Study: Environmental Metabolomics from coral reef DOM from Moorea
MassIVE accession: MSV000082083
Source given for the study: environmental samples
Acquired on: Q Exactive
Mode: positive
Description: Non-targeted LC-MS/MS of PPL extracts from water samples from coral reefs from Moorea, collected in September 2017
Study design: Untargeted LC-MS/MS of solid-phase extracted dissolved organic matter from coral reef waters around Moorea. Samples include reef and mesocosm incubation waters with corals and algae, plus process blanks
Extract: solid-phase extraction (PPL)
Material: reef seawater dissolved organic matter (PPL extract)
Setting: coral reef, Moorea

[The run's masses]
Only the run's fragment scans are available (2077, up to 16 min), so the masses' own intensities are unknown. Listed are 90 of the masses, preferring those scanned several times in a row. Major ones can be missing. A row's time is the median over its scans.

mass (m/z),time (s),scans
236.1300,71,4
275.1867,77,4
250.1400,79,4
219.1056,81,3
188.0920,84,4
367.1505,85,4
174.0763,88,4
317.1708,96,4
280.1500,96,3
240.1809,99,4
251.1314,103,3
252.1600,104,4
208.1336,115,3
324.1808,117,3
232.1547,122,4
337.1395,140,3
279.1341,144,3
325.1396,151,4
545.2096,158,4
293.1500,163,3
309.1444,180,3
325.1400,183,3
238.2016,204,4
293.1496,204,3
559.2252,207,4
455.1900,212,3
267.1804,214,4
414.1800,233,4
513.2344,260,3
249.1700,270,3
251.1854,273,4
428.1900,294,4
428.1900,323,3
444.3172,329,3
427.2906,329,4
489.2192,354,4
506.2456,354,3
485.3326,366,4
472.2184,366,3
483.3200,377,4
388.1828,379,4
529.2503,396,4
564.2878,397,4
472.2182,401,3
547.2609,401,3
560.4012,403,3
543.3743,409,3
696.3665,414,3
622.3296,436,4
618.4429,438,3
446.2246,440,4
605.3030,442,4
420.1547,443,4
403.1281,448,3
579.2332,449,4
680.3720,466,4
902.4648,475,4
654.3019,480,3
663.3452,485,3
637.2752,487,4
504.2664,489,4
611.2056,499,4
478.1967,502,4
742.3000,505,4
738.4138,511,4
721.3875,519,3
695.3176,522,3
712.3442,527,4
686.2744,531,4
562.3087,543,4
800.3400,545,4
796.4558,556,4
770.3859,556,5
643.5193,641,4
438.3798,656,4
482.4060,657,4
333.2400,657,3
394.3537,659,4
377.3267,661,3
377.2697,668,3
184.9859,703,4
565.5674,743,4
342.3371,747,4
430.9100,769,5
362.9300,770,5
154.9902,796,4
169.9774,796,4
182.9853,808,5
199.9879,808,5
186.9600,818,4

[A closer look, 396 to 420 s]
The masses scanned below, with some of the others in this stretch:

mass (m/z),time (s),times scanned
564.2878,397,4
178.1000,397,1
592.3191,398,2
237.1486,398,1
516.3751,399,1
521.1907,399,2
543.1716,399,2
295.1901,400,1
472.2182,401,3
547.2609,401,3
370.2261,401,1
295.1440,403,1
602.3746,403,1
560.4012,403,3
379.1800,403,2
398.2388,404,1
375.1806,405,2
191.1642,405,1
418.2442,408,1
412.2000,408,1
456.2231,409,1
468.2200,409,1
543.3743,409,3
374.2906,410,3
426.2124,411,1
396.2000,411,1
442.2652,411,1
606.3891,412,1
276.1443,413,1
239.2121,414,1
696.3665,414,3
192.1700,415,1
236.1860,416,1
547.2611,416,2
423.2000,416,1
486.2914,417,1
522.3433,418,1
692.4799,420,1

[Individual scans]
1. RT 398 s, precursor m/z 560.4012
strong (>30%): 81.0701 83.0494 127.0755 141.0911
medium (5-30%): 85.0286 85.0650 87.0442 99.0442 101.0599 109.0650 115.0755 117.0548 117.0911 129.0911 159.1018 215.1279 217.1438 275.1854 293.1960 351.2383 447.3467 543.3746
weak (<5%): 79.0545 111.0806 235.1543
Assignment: C26H58NO11+; most likely C26H54O11 as [M+NH4]+. No structure assigned. Estimated probability 0.96.
Assigned peaks:
79.0545 = C6H7+
81.0701 = C6H9+
83.0494 = C5H7O+
85.0286 = C4H5O2+
85.0650 = C5H9O+
87.0442 = C4H7O2+
99.0442 = C5H7O2+
101.0599 = C5H9O2+
109.0650 = C7H9O+
111.0806 = C7H11O+
115.0755 = C6H11O2+
117.0548 = C5H9O3+
117.0911 = C6H13O2+
127.0755 = C7H11O2+
129.0911 = C7H13O2+
141.0911 = C8H13O2+
159.1018 = C8H15O3+
215.1279 = C11H19O4+
217.1438 = C11H21O4+
235.1543 = C11H23O5+
275.1854 = C14H27O5+
293.1960 = C14H29O6+
543.3746 = C26H55O11+ (loss of NH3)

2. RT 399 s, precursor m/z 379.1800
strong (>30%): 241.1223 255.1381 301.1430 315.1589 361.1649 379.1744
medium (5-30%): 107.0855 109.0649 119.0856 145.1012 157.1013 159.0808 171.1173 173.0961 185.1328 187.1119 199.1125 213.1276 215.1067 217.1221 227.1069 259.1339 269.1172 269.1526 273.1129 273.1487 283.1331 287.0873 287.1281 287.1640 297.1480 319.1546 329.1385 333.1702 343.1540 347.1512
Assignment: Likely calcium adduct ion: CaC16H34NO4Cl+. Estimated probability 0.55.

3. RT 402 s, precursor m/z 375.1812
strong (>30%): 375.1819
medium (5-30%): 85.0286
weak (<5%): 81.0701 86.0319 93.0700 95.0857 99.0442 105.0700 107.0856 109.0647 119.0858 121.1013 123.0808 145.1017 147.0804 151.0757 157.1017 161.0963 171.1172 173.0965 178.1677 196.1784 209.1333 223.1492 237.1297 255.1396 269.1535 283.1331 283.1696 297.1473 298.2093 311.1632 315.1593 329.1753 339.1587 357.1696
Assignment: Tentative composition C21H27O6+. Estimated probability 0.84.
Assigned peaks:
81.0701 = C6H9+
85.0286 = C4H5O2+
93.0700 = C7H9+
95.0857 = C7H11+
99.0442 = C5H7O2+
105.0700 = C8H9+
107.0856 = C8H11+
109.0647 = C7H9O+
119.0858 = C9H11+
121.1013 = C9H13+
123.0808 = C8H11O+
145.1017 = C11H13+
147.0804 = C10H11O+
151.0757 = C9H11O2+
157.1017 = C12H13+
161.0963 = C11H13O+
171.1172 = C13H15+
173.0965 = C12H13O+
209.1333 = C16H17+
223.1492 = C17H19+
269.1535 = C18H21O2+
283.1331 = C18H19O3+ (loss of C3H8O3)
283.1696 = C19H23O2+ (loss of C2H4O4)
315.1593 = C19H23O4+ (loss of C2H4O2)
329.1753 = C20H25O4+ (loss of CH2O2)
339.1587 = C21H23O4+ (loss of 2 H2O)
357.1696 = C21H25O5+ (loss of H2O)
375.1819 = C21H27O6+ (precursor)

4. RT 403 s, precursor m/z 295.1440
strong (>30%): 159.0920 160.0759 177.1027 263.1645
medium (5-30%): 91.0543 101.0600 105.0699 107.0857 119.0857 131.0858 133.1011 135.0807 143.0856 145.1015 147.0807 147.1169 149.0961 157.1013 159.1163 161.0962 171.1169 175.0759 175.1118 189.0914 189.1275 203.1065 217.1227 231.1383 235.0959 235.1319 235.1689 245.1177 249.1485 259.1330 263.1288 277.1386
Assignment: C18H19N2O2+; most likely C18H18N2O2 as [M+H]+. No structure assigned. Estimated probability 0.94.
Assigned peaks:
91.0543 = C7H7+
101.0600 = C5H9O2+
105.0699 = C8H9+
107.0857 = C8H11+
119.0857 = C9H11+
131.0858 = C10H11+
133.1011 = C10H13+
135.0807 = C9H11O+
143.0856 = C11H11+
145.1015 = C11H13+
147.0807 = C10H11O+
147.1169 = C11H15+
149.0961 = C10H13O+
157.1013 = C12H13+
159.0920 = C10H11N2+
159.1163 = C12H15+
160.0759 = C10H10NO+
171.1169 = C13H15+
175.0759 = C11H11O2+
175.1118 = C12H15O+
177.1027 = C10H13N2O+
189.0914 = C12H13O2+
203.1065 = C13H15O2+ (loss of C5H4N2)
217.1227 = C14H17O2+ (loss of C4H2N2)
Structure candidates for C18H18N2O2 [M+H]+, most likely first:
O=C(Cc1ccccc1)NCCc1c[nH]c2ccc(O)cc12 (in silico) 0.06
N-[2-(2-oxo-1,3-dihydroindol-3-yl)ethyl]-2-phenylacetamide, O=C(Cc1ccccc1)NCCC1C(=O)Nc2ccccc21 0.04
something else 0.90

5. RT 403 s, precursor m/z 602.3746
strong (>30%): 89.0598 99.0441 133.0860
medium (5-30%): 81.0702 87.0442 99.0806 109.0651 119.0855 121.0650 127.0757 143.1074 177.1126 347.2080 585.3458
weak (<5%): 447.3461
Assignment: C27H56NO13+; most likely C27H52O13 as [M+NH4]+. No structure assigned. This scan alone may not settle the call. Estimated probability 0.86.
Assigned peaks:
81.0702 = C6H9+
87.0442 = C4H7O2+
89.0598 = C4H9O2+
99.0441 = C5H7O2+
99.0806 = C6H11O+
109.0651 = C7H9O+
119.0855 = C9H11+
121.0650 = C8H9O+
127.0757 = C7H11O2+
133.0860 = C6H13O3+
143.1074 = C8H15O2+
177.1126 = C8H17O4+
Structure candidates for C27H52O13 [M+NH4]+, most likely first:
C=CCOCCOCCOCCOCCOCCOCCOCCOCCOCCOCCOCCOC(C)=O 0.13
C#CCOCCOCCOCCOCCOCCOCCOCCOCCOCCOCCOCCOCCO 0.06
C=CCOCCOCCOCCOCCOCCOCCOCCOCCOCCOCCOCCC(=O)OC 0.04
something else 0.77

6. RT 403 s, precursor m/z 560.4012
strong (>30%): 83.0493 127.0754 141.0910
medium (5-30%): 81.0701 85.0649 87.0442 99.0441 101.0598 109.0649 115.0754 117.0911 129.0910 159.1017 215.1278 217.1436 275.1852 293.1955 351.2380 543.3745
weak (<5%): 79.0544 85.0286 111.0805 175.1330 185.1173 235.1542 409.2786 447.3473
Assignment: C26H58NO11+; most likely C26H54O11 as [M+NH4]+. No structure assigned. Estimated probability 0.96.
Assigned peaks:
79.0544 = C6H7+
81.0701 = C6H9+
83.0493 = C5H7O+
85.0286 = C4H5O2+
85.0649 = C5H9O+
87.0442 = C4H7O2+
99.0441 = C5H7O2+
101.0598 = C5H9O2+
109.0649 = C7H9O+
111.0805 = C7H11O+
115.0754 = C6H11O2+
117.0911 = C6H13O2+
127.0754 = C7H11O2+
129.0910 = C7H13O2+
141.0910 = C8H13O2+
159.1017 = C8H15O3+
175.1330 = C9H19O3+
185.1173 = C10H17O3+
215.1278 = C11H19O4+
217.1436 = C11H21O4+
235.1542 = C11H23O5+
275.1852 = C14H27O5+
293.1955 = C14H29O6+
543.3745 = C26H55O11+ (loss of NH3)

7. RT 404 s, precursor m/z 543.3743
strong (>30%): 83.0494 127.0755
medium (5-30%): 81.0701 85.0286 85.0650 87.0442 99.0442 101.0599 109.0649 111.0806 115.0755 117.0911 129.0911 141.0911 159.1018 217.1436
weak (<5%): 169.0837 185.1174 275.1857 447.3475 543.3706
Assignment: C26H55O11+; most likely C26H54O11 as [M+H]+. No structure assigned. Estimated probability 0.76.
Assigned peaks:
81.0701 = C6H9+
83.0494 = C5H7O+
85.0286 = C4H5O2+
85.0650 = C5H9O+
87.0442 = C4H7O2+
99.0442 = C5H7O2+
101.0599 = C5H9O2+
109.0649 = C7H9O+
111.0806 = C7H11O+
115.0755 = C6H11O2+
117.0911 = C6H13O2+
127.0755 = C7H11O2+
129.0911 = C7H13O2+
141.0911 = C8H13O2+
159.1018 = C8H15O3+
185.1174 = C10H17O3+
217.1436 = C11H21O4+
275.1857 = C14H27O5+
543.3706 = C26H55O11+ (precursor)

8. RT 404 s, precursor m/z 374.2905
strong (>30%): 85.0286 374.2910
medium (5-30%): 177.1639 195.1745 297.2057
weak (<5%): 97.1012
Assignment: acylcarnitine; CAR 13:0;O; C20H39NO5; [M+H]+. The places of the oxygens and of any double bond are not determined.
Assigned peaks:
85.0286 = C4H5O2+
97.1012 = C7H13+
177.1639 = C13H21+
195.1745 = C13H23O+
297.2057 = C17H29O4+
374.2910 = C20H40NO5+ (precursor)

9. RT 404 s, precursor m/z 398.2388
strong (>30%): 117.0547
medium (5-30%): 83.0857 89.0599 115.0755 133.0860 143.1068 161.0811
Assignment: C17H36NO9+; most likely C17H32O9 as [M+NH4]+. No structure assigned. Estimated probability 0.93. Likely class: Carboxylic acids and derivatives.
Assigned peaks:
83.0857 = C6H11+
89.0599 = C4H9O2+
115.0755 = C6H11O2+
117.0547 = C5H9O3+
133.0860 = C6H13O3+
143.1068 = C8H15O2+
161.0811 = C7H13O4+
Structure candidates for C17H32O9 [M+NH4]+, most likely first:
C=COCCOCCOCCOCCOCCOCCOCC(=O)OC 0.44
C=COCCOCCOCCOCCOCCOCCOCCC(=O)O 0.05
CCCC(=O)OCCOCCOCCOCCOCCOCC(=O)OC 0.03
something else 0.48

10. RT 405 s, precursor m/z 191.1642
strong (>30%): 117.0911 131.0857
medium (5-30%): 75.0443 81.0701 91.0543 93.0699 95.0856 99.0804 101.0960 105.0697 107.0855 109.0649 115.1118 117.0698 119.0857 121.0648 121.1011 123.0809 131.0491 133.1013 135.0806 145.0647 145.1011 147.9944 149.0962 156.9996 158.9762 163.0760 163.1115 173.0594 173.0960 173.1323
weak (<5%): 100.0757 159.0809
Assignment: C10H23O3+; most likely C10H22O3 as [M+H]+. No structure assigned.

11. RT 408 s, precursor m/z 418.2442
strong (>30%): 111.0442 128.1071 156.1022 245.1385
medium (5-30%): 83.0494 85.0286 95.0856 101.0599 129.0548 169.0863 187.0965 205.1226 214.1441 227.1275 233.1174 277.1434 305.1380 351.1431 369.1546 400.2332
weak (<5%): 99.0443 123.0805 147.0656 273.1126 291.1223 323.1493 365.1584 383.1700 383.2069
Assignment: C20H36NO8+; most likely C20H35NO8 as [M+H]+. No structure assigned. Estimated probability 0.89.
Assigned peaks:
83.0494 = C5H7O+
85.0286 = C4H5O2+
95.0856 = C7H11+
99.0443 = C5H7O2+
101.0599 = C5H9O2+
111.0442 = C6H7O2+
123.0805 = C8H11O+
128.1071 = C7H14NO+
129.0548 = C6H9O3+
147.0656 = C6H11O4+
156.1022 = C8H14NO2+
169.0863 = C9H13O3+
187.0965 = C9H15O4+
205.1226 = C13H17O2+
214.1441 = C11H20NO3+
227.1275 = C12H19O4+
245.1385 = C12H21O5+
305.1380 = C17H21O5+
323.1493 = C17H23O6+
383.2069 = C20H31O7+ (loss of H2O + NH3)
400.2332 = C20H34NO7+ (loss of H2O)

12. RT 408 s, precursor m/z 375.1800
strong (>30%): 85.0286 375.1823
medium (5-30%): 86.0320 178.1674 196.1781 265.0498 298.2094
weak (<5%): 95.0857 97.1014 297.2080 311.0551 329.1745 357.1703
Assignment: Tentative composition C21H27O6+. This scan alone may not settle the call. Estimated probability 0.78.
Assigned peaks:
85.0286 = C4H5O2+
95.0857 = C7H11+
97.1014 = C7H13+
329.1745 = C20H25O4+ (loss of CH2O2)
357.1703 = C21H25O5+ (loss of H2O)
375.1823 = C21H27O6+ (precursor)

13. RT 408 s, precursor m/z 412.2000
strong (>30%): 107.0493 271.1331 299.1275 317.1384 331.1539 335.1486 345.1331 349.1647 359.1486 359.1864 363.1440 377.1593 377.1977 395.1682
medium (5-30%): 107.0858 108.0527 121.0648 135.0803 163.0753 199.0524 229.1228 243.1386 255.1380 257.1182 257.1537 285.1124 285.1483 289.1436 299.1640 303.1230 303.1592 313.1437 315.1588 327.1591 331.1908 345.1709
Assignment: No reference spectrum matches. No confident formula. Small ions: 135.0803 C9H11O+, 121.0648 C8H9O+, 107.0858 C8H11+, 107.0493 C7H7O+.

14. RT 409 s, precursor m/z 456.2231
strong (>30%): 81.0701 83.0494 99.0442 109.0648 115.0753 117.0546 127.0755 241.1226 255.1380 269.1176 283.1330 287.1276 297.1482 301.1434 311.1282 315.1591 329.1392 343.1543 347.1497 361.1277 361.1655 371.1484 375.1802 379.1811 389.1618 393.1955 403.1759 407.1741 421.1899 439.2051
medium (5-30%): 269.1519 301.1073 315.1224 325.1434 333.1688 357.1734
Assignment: C22H34NO9+; most likely C22H30O9 as [M+NH4]+. No structure assigned. Estimated probability 0.93.
Assigned peaks:
81.0701 = C6H9+
83.0494 = C5H7O+
99.0442 = C5H7O2+
109.0648 = C7H9O+
115.0753 = C6H11O2+
117.0546 = C5H9O3+
127.0755 = C7H11O2+
241.1226 = C16H17O2+
297.1482 = C19H21O3+
311.1282 = C19H19O4+
315.1591 = C19H23O4+
325.1434 = C20H21O4+
329.1392 = C19H21O5+
343.1543 = C20H23O5+
347.1497 = C19H23O6+
361.1277 = C19H21O7+
361.1655 = C20H25O6+
371.1484 = C21H23O6+
375.1802 = C21H27O6+
403.1759 = C22H27O7+ (loss of 2 H2O + NH3)

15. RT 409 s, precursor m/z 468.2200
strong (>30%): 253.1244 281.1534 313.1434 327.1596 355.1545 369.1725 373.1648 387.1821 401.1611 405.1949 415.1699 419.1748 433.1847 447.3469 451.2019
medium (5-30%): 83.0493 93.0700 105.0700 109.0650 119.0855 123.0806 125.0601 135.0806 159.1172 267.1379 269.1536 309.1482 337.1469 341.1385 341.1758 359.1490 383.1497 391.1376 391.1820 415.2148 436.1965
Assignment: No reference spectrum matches. No confident formula. Small ions: 159.1172 C12H15+, 135.0806 C9H11O+, 125.0601 C7H9O2+, 123.0806 C8H11O+, 119.0855 C9H11+, 109.0650 C7H9O+, 105.0700 C8H9+, 93.0700 C7H9+, 83.0493 C5H7O+.

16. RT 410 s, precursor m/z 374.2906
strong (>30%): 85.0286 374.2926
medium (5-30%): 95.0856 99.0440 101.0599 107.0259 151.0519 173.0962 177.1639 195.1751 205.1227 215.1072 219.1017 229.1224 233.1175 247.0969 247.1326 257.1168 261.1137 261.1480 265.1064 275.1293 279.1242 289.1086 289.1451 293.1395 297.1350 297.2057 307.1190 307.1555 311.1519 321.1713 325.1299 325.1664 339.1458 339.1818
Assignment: Composition C20H40NO5+; not identified further. Estimated probability 0.97. Likely class: Fatty Acyls.
Assigned peaks:
85.0286 = C4H5O2+
95.0856 = C7H11+
99.0440 = C5H7O2+
101.0599 = C5H9O2+
173.0962 = C12H13O+
177.1639 = C13H21+
195.1751 = C13H23O+
205.1227 = C13H17O2+
297.2057 = C17H29O4+
374.2926 = C20H40NO5+ (precursor)

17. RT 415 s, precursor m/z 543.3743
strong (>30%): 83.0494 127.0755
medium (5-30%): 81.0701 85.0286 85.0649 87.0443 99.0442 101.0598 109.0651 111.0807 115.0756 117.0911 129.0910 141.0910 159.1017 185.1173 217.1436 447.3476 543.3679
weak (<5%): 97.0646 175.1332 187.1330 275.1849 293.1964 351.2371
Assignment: C26H55O11+; most likely C26H54O11 as [M+H]+. No structure assigned. Estimated probability 0.76.
Assigned peaks:
81.0701 = C6H9+
83.0494 = C5H7O+
85.0286 = C4H5O2+
85.0649 = C5H9O+
87.0443 = C4H7O2+
97.0646 = C6H9O+
99.0442 = C5H7O2+
101.0598 = C5H9O2+
109.0651 = C7H9O+
111.0807 = C7H11O+
115.0756 = C6H11O2+
117.0911 = C6H13O2+
127.0755 = C7H11O2+
129.0910 = C7H13O2+
141.0910 = C8H13O2+
159.1017 = C8H15O3+
175.1332 = C9H19O3+
185.1173 = C10H17O3+
187.1330 = C10H19O3+
217.1436 = C11H21O4+
275.1849 = C14H27O5+
293.1964 = C14H29O6+
351.2371 = C17H35O7+

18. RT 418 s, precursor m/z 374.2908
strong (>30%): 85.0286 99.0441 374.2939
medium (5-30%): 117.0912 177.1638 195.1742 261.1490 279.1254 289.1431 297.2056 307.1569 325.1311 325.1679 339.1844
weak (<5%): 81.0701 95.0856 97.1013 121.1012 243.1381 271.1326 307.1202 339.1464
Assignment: Lipid: CAR 13:0;O (C20H39NO5, [M+H]+).
Assigned peaks:
81.0701 = C6H9+
85.0286 = C4H5O2+
95.0856 = C7H11+
97.1013 = C7H13+
99.0441 = C5H7O2+
117.0912 = C6H13O2+
121.1012 = C9H13+
177.1638 = C13H21+
195.1742 = C13H23O+
297.2056 = C17H29O4+
374.2939 = C20H40NO5+ (precursor)

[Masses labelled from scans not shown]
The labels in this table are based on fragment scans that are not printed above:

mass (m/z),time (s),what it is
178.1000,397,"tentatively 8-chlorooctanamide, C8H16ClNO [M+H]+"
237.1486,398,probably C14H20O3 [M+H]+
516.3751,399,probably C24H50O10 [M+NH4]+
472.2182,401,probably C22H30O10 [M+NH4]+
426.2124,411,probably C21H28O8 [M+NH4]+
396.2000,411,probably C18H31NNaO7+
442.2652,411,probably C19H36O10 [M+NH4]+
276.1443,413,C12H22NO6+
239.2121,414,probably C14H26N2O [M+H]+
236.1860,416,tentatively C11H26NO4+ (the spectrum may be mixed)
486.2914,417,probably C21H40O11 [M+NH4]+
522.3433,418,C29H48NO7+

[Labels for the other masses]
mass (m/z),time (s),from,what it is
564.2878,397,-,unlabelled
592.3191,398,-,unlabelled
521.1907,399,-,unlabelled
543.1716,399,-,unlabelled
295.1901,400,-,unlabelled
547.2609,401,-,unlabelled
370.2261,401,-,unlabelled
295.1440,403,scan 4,probably C18H18N2O2 [M+H]+
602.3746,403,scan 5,probably C27H52O13 [M+NH4]+
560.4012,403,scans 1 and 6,probably C26H54O11 [M+NH4]+
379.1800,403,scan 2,probably a calcium adduct ion
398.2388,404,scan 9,probably C17H32O9 [M+NH4]+
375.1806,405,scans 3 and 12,tentatively C21H27O6+
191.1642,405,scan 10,probably C10H22O3 [M+H]+
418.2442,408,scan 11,probably C20H35NO8 [M+H]+
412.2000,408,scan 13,unlabelled
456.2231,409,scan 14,probably C22H30O9 [M+NH4]+
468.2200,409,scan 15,unlabelled
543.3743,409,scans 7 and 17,probably C26H54O11 [M+H]+
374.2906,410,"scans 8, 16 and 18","CAR 13:0;O, C20H39NO5 [M+H]+"
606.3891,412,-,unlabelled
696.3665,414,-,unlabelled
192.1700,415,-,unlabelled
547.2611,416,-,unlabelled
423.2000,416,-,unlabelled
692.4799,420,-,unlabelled